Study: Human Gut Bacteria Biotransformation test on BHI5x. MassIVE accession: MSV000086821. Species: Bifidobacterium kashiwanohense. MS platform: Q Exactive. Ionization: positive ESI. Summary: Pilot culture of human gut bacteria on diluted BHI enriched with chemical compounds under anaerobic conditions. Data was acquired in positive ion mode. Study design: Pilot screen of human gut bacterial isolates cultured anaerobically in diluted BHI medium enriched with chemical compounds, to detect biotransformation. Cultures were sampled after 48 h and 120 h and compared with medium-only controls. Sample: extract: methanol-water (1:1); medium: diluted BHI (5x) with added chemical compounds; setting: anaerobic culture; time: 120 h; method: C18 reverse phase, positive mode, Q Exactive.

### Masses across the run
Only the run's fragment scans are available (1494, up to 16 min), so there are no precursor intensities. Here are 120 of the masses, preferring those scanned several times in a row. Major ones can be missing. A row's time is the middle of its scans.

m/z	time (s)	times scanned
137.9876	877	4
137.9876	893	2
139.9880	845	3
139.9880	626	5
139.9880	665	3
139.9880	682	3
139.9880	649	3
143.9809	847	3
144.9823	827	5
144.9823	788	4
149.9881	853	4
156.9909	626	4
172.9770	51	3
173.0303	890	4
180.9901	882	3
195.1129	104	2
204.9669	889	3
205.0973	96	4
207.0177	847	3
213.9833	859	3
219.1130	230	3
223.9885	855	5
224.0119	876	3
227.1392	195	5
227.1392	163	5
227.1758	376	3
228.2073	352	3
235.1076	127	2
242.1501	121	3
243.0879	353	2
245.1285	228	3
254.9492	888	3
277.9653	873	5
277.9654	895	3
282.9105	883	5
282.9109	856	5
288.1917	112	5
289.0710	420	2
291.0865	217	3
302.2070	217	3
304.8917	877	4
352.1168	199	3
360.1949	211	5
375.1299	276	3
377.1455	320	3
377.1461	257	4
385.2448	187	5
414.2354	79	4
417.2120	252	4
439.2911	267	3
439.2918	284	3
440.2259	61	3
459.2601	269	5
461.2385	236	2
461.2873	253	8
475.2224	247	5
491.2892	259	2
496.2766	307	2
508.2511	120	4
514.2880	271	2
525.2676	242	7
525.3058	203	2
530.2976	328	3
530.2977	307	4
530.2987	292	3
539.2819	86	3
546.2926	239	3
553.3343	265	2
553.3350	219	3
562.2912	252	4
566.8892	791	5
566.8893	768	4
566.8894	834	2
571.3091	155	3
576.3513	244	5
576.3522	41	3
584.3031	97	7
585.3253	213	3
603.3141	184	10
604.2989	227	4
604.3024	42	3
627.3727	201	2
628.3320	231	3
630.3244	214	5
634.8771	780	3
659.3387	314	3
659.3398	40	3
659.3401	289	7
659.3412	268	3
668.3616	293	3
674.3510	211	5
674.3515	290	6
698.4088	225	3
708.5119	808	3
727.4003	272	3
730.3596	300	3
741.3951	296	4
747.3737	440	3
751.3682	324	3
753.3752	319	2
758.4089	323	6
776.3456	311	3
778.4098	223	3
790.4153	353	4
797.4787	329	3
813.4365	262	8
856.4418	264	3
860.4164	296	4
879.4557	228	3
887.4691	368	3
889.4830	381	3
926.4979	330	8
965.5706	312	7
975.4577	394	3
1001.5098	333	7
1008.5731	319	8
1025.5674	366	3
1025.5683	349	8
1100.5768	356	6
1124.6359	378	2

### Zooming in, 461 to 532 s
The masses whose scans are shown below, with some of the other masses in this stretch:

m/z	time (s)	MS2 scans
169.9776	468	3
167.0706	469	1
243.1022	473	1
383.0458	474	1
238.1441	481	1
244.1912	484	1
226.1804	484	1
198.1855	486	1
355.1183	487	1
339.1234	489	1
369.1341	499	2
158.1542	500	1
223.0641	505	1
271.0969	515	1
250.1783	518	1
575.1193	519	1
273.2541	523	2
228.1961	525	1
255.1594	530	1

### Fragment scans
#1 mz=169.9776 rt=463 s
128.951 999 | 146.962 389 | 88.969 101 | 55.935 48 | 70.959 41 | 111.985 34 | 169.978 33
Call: Reads as inorganic or metal-containing ion. Estimated probability 0.80.

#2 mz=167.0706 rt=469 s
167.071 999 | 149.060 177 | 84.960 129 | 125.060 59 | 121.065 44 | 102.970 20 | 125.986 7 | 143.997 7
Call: [M+H]+ of C9H10O3, probably Paeonol, COc1ccc(C(C)=O)c(O)c1. Estimated probability 0.81.
Peak assignments: m/z 167.071 precursor; m/z 149.060 C9H9O2+ (loss of H2O); m/z 125.060 C7H9O2+ (loss of C2H2O); m/z 121.065 C8H9O+ (loss of CH2O2)
Candidates for C9H10O3 [M+H]+, with the chance of each: Paeonol, COc1ccc(C(C)=O)c(O)c1 81%; 2'-Hydroxy-5'-methoxyacetophenone, COc1ccc(O)c(C(C)=O)c1 5%; COc1cccc(O)c1C(C)=O 3%; other 11%

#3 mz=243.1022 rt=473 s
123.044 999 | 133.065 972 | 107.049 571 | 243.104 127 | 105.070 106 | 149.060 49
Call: C15H14O3, seen as [M+H]+. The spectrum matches Equol, Oc1ccc(C2COc3cc(O)ccc3C2)cc1 (MSI level 2).
Peak assignments: m/z 243.104 precursor; m/z 149.060 C9H9O2+ (piece *C1COc2cc(O)ccc2C1); m/z 133.065 C9H9O+; m/z 123.044 C7H7O2+; m/z 107.049 C7H7O+ hydroxybenzyl; m/z 105.070 C8H9+

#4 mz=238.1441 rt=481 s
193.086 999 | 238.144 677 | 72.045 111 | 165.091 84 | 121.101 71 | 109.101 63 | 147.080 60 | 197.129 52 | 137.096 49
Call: Ion C13H20NO3+, likely [M+H]+ of C13H19NO3; structure open. Estimated probability 0.91.
Peak assignments: m/z 238.144 precursor; m/z 193.086 C11H13O3+ (loss of C2H7N); m/z 165.091 C10H13O2+ (loss of C3H7NO); m/z 147.080 C10H11O+ (loss of C3H9NO2); m/z 137.096 C9H13O+; m/z 121.101 C9H13+; m/z 109.101 C8H13+; m/z 72.045 C3H6NO+
Candidates for C13H19NO3 [M+H]+, with the chance of each: CC1=C(C(=O)N(C)C)C2(CCCCC2)OC1=O 11%; other 89%

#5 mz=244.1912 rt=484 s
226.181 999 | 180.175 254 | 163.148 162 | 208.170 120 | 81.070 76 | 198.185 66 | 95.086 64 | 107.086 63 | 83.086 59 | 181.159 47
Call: Ion C13H26NO3+, likely [M+H]+ of C13H25NO3; structure open. Estimated probability 0.99.
Peak assignments: m/z 226.181 C13H24NO2+ (loss of H2O); m/z 208.170 C13H22NO+ (loss of 2 H2O); m/z 198.185 C12H24NO+ (loss of CH2O2); m/z 181.159 C12H21O+ (loss of CH5NO2); m/z 180.175 C12H22N+ (loss of CH2O2 + H2O); m/z 163.148 C12H19+; m/z 107.086 C8H11+; m/z 95.086 C7H11+; m/z 83.086 C6H11+; m/z 81.070 C6H9+
Candidates for C13H25NO3 [M+H]+, with the chance of each: 13-amino-13-oxotridecanoic acid, NC(=O)CCCCCCCCCCCC(=O)O (in silico) 21%; other 79%

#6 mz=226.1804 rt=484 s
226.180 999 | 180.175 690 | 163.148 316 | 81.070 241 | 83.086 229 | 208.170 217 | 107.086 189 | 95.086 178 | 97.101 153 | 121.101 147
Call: Appears at about the same time as scan 5, and the two masses fit one molecule, C13H25NO3, as [M+H]+ there and [M+H-H2O]+ here. That would make the ion C13H24NO2+.
Peak assignments: m/z 226.180 precursor; m/z 208.170 C13H22NO+ (loss of H2O); m/z 180.175 C12H22N+ (loss of CH2O2); m/z 163.148 C12H19+ (loss of CH5NO2); m/z 121.101 C9H13+; m/z 107.086 C8H11+; m/z 97.101 C7H13+; m/z 95.086 C7H11+; m/z 83.086 C6H11+; m/z 81.070 C6H9+

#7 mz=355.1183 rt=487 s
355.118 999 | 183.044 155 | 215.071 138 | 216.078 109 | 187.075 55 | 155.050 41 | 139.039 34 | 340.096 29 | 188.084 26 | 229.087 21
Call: Ion C20H19O6+, likely [M+H]+ of C20H18O6; structure open. Estimated probability 0.94.
Peak assignments: m/z 355.118 precursor; m/z 340.096 C19H16O6+•; m/z 229.087 C14H13O3+; m/z 216.078 C13H12O3+•; m/z 215.071 C13H11O3+; m/z 188.084 C12H12O2+•; m/z 187.075 C12H11O2+; m/z 183.044 C12H7O2+; m/z 155.050 C11H7O+; m/z 139.039 C7H7O3+

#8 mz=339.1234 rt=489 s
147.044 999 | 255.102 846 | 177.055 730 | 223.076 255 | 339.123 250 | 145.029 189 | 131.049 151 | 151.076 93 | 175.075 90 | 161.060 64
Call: Putatively Demethoxycurcumin (C20H18O5, [M+H]+): COc1cc(C=CC(=O)CC(=O)C=Cc2ccc(O)cc2)ccc1O.
Peak assignments: m/z 339.123 precursor; m/z 255.102 C16H15O3+ (loss of C4H4O2); m/z 223.076 C15H11O2+; m/z 177.055 C10H9O3+ feruloyl acylium; m/z 175.075 C11H11O2+; m/z 161.060 C10H9O2+ (piece *CC(=O)C=Cc1ccc(O)cc1); m/z 151.076 C9H11O2+; m/z 147.044 C9H7O2+ coumaroyl acylium; m/z 145.029 C9H5O2+; m/z 131.049 C9H7O+

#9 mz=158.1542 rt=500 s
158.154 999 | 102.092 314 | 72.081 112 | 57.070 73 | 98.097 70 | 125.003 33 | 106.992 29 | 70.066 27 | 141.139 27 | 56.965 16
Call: Ion C9H20NO+, likely [M+H]+ of C9H19NO; structure open. Estimated probability 0.99.
Peak assignments: m/z 158.154 precursor; m/z 102.092 C5H12NO+ (loss of C4H8); m/z 98.097 C6H12N+ (loss of C3H8O); m/z 72.081 C4H10N+ (loss of C5H10O); m/z 70.066 C4H8N+ (loss of C5H12O); m/z 57.070 C4H9+
Candidates for C9H19NO [M+H]+, with the chance of each: N,N-dibutylformamide, CCCCN(C=O)CCCC 14%; 3-methyl-N-(2-methylpropyl)butanamide, CC(C)CNC(=O)CC(C)C 4%; other 82%

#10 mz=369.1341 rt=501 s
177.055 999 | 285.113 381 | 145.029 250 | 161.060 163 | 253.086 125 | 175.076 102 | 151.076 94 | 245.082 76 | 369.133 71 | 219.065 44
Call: [M+H]+, C21H20O6, COc1cc(C=CC(=O)CC(=O)C=Cc2ccc(O)c(OC)c2)ccc1O, curcumin [level 2] The spectrum does not separate it from COc1cc(C=CC(=O)C=C(O)C=Cc2ccc(O)c(OC)c2)ccc1O.
Peak assignments: m/z 369.133 precursor; m/z 285.113 C17H17O4+ (loss of C4H4O2); m/z 253.086 C16H13O3+; m/z 245.082 C14H13O4+; m/z 219.065 C12H11O4+; m/z 177.055 C10H9O3+; m/z 175.076 C11H11O2+; m/z 161.060 C10H9O2+; m/z 151.076 C9H11O2+; m/z 145.029 C9H5O2+

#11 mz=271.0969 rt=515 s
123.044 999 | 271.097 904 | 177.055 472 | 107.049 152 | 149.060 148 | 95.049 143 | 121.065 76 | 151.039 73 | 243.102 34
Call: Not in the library, but it fragments like Dihydrodaidzein (O=C1c2ccc(O)cc2OCC1c1ccc(O)cc1) offset by +14.0157 = +CH2. Likely C16H14O4, observed as [M+H]+. Suggests one more CH2 (methylated form or homolog). The formula is firmer than the structure.
Peak assignments: m/z 271.097 precursor; m/z 243.102 C15H15O3+ (loss of CO); m/z 177.055 C10H9O3+ (loss of C6H6O); m/z 151.039 C8H7O3+; m/z 149.060 C9H9O2+; m/z 123.044 C7H7O2+; m/z 121.065 C8H9O+; m/z 107.049 C7H7O+; m/z 95.049 C6H7O+

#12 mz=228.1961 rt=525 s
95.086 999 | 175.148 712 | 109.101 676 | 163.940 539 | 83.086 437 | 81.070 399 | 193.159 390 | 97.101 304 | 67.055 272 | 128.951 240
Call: Ion formula C13H26NO2+; adduct and structure open. Estimated probability 1.00.
Peak assignments: m/z 193.159 C13H21O+ (loss of H2O + NH3); m/z 175.148 C13H19+ (loss of 2 H2O + NH3); m/z 109.101 C8H13+; m/z 97.101 C7H13+; m/z 95.086 C7H11+; m/z 83.086 C6H11+; m/z 81.070 C6H9+; m/z 67.055 C5H7+

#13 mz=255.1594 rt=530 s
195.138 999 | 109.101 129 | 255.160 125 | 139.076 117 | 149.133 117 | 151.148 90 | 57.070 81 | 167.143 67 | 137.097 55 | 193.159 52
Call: Ion C14H23O4+, likely [M+H]+ of C14H22O4; structure open. Estimated probability 0.91.
Peak assignments: m/z 255.160 precursor; m/z 195.138 C12H19O2+ (loss of C2H4O2); m/z 193.159 C13H21O+ (loss of CH2O3); m/z 167.143 C11H19O+ (loss of C3H4O3); m/z 151.148 C11H19+; m/z 149.133 C11H17+; m/z 139.076 C8H11O2+; m/z 137.097 C9H13O+; m/z 109.101 C8H13+; m/z 57.070 C4H9+

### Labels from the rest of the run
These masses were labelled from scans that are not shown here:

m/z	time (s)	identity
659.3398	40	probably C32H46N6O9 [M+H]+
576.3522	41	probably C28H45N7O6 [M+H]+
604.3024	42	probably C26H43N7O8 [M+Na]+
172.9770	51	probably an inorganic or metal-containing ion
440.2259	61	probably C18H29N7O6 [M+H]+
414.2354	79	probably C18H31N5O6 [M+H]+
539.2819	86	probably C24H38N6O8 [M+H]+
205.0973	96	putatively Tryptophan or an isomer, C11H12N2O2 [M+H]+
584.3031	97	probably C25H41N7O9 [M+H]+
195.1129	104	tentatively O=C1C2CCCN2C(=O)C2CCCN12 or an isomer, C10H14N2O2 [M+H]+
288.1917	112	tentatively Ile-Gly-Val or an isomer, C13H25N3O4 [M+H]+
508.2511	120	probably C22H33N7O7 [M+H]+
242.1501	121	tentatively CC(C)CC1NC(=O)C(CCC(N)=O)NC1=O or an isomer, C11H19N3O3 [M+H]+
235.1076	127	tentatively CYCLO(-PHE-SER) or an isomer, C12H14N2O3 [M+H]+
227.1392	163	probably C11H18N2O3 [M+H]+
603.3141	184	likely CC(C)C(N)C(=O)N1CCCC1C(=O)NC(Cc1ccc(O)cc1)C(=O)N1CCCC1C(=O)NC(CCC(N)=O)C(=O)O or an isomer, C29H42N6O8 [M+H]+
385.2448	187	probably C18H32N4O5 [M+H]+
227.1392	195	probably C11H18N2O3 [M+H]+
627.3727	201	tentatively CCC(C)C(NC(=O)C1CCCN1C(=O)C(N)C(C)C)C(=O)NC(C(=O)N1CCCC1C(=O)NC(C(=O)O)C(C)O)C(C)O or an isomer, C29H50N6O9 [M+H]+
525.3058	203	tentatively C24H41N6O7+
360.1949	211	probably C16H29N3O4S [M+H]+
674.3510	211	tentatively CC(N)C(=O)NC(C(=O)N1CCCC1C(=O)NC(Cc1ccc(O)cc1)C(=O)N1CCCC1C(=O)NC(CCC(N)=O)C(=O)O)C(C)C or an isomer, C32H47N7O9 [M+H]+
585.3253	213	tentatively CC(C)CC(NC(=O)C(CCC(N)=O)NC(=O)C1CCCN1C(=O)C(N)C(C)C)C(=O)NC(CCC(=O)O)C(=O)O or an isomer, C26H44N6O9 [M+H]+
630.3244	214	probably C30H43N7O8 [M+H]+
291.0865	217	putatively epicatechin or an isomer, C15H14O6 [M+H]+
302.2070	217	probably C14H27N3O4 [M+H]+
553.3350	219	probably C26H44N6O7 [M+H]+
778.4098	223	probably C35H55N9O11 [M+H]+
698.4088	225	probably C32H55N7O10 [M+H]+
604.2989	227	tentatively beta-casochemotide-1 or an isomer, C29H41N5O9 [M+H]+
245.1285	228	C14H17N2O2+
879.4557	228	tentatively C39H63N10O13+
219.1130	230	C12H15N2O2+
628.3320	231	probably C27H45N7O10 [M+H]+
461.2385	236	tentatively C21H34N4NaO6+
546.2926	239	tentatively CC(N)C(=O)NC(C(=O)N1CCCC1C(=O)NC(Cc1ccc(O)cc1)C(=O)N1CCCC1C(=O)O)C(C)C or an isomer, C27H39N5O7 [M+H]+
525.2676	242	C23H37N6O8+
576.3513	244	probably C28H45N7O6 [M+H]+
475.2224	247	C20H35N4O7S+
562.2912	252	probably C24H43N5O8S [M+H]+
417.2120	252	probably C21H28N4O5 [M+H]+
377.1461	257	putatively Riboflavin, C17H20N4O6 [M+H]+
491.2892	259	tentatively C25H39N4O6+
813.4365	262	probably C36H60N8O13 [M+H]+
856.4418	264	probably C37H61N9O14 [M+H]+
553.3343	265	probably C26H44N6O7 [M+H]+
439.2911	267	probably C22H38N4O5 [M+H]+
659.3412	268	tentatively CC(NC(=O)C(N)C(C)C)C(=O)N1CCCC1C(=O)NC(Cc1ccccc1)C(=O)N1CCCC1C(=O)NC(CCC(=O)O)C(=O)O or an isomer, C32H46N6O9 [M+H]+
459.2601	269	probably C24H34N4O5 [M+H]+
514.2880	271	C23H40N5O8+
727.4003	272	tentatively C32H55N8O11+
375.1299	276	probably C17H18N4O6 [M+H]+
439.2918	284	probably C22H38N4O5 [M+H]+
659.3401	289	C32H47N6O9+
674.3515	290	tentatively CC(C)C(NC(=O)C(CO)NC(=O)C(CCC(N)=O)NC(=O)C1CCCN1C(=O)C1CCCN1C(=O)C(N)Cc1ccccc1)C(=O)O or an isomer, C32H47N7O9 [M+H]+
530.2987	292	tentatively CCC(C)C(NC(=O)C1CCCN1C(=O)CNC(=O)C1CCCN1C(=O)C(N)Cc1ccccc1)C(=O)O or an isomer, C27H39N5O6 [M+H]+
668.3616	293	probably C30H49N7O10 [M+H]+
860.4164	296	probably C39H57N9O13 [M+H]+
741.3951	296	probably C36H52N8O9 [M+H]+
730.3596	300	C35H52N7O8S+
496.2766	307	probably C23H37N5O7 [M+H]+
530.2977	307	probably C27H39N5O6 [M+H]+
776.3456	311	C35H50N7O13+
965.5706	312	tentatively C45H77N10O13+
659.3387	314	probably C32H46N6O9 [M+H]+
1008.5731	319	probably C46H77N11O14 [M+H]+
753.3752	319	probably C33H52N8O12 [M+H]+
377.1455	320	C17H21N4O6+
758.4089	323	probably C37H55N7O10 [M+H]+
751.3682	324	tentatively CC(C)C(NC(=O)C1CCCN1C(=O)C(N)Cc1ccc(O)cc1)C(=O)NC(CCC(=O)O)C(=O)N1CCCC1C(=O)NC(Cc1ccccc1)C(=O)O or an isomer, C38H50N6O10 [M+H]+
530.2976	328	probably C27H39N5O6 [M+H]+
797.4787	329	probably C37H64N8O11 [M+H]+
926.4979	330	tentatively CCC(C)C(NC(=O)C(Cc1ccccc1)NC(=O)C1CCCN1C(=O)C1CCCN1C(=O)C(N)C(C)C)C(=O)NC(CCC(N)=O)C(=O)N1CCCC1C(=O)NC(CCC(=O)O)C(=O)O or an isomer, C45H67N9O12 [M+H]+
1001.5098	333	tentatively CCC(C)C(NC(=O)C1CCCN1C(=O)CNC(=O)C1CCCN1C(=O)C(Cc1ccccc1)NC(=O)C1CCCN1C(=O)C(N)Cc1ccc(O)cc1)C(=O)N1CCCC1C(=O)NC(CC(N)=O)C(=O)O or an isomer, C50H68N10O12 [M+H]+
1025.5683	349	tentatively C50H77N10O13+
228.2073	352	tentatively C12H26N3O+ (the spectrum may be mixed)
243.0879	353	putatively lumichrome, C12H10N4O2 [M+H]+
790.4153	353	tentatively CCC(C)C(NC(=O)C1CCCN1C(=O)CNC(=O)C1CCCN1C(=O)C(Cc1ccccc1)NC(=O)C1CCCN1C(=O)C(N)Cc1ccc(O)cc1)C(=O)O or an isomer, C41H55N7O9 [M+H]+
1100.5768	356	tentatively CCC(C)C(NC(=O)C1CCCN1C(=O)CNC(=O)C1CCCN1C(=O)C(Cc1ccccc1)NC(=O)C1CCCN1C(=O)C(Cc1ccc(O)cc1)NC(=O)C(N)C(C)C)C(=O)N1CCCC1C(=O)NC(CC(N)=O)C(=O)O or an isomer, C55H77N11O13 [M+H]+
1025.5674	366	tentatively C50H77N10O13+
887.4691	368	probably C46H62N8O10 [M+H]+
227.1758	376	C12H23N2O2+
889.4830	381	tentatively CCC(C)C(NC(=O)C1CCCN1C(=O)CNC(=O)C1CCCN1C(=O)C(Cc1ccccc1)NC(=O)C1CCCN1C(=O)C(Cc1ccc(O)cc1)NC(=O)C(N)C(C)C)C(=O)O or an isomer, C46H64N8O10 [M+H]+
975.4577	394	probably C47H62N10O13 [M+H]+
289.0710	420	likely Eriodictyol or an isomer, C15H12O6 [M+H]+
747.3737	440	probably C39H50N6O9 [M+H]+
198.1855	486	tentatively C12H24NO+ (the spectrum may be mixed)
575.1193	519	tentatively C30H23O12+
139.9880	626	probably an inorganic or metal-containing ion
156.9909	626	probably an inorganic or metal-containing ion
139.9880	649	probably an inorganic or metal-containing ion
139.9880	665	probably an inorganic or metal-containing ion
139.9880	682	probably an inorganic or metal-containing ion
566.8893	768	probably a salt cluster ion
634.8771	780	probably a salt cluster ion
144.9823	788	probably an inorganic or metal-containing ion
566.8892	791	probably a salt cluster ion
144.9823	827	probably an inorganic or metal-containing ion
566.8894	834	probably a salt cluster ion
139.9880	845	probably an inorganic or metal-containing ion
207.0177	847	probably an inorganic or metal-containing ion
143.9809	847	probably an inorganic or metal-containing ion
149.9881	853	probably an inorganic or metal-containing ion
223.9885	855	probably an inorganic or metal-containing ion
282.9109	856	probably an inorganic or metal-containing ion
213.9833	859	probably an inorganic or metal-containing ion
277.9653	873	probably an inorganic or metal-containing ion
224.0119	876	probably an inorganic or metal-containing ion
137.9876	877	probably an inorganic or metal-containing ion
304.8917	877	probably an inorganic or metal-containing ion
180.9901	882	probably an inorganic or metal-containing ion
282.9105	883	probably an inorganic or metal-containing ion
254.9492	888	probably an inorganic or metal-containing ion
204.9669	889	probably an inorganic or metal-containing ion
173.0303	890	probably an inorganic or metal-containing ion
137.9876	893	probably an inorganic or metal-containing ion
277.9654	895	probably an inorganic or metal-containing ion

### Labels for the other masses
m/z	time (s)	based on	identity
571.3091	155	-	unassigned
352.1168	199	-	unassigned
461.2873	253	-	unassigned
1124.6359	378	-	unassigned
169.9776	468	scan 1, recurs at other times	probably an inorganic or metal-containing ion (perhaps background, or a peak's tail)
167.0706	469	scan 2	likely Paeonol, C9H10O3 [M+H]+
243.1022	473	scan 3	putatively Equol, C15H14O3 [M+H]+
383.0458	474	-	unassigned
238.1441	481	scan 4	probably C13H19NO3 [M+H]+
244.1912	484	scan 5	probably C13H25NO3 [M+H]+
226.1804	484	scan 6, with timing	probably [M+H-H2O]+ of the molecule that gives 244.1912 (C13H25NO3)
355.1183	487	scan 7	probably C20H18O6 [M+H]+
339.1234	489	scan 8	putatively Demethoxycurcumin, C20H18O5 [M+H]+
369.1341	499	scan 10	putatively curcumin or an isomer, C21H20O6 [M+H]+
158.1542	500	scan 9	probably C9H19NO [M+H]+
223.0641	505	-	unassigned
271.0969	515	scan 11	probably C16H14O4 [M+H]+
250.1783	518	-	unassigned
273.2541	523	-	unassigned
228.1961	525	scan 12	C13H26NO2+
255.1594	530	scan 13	probably C14H22O4 [M+H]+
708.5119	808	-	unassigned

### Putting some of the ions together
- At 484 s, 2 masses probably come from one molecule, C13H25NO3: 244.1912 [M+H]+ and 226.1804 [M+H-H2O]+.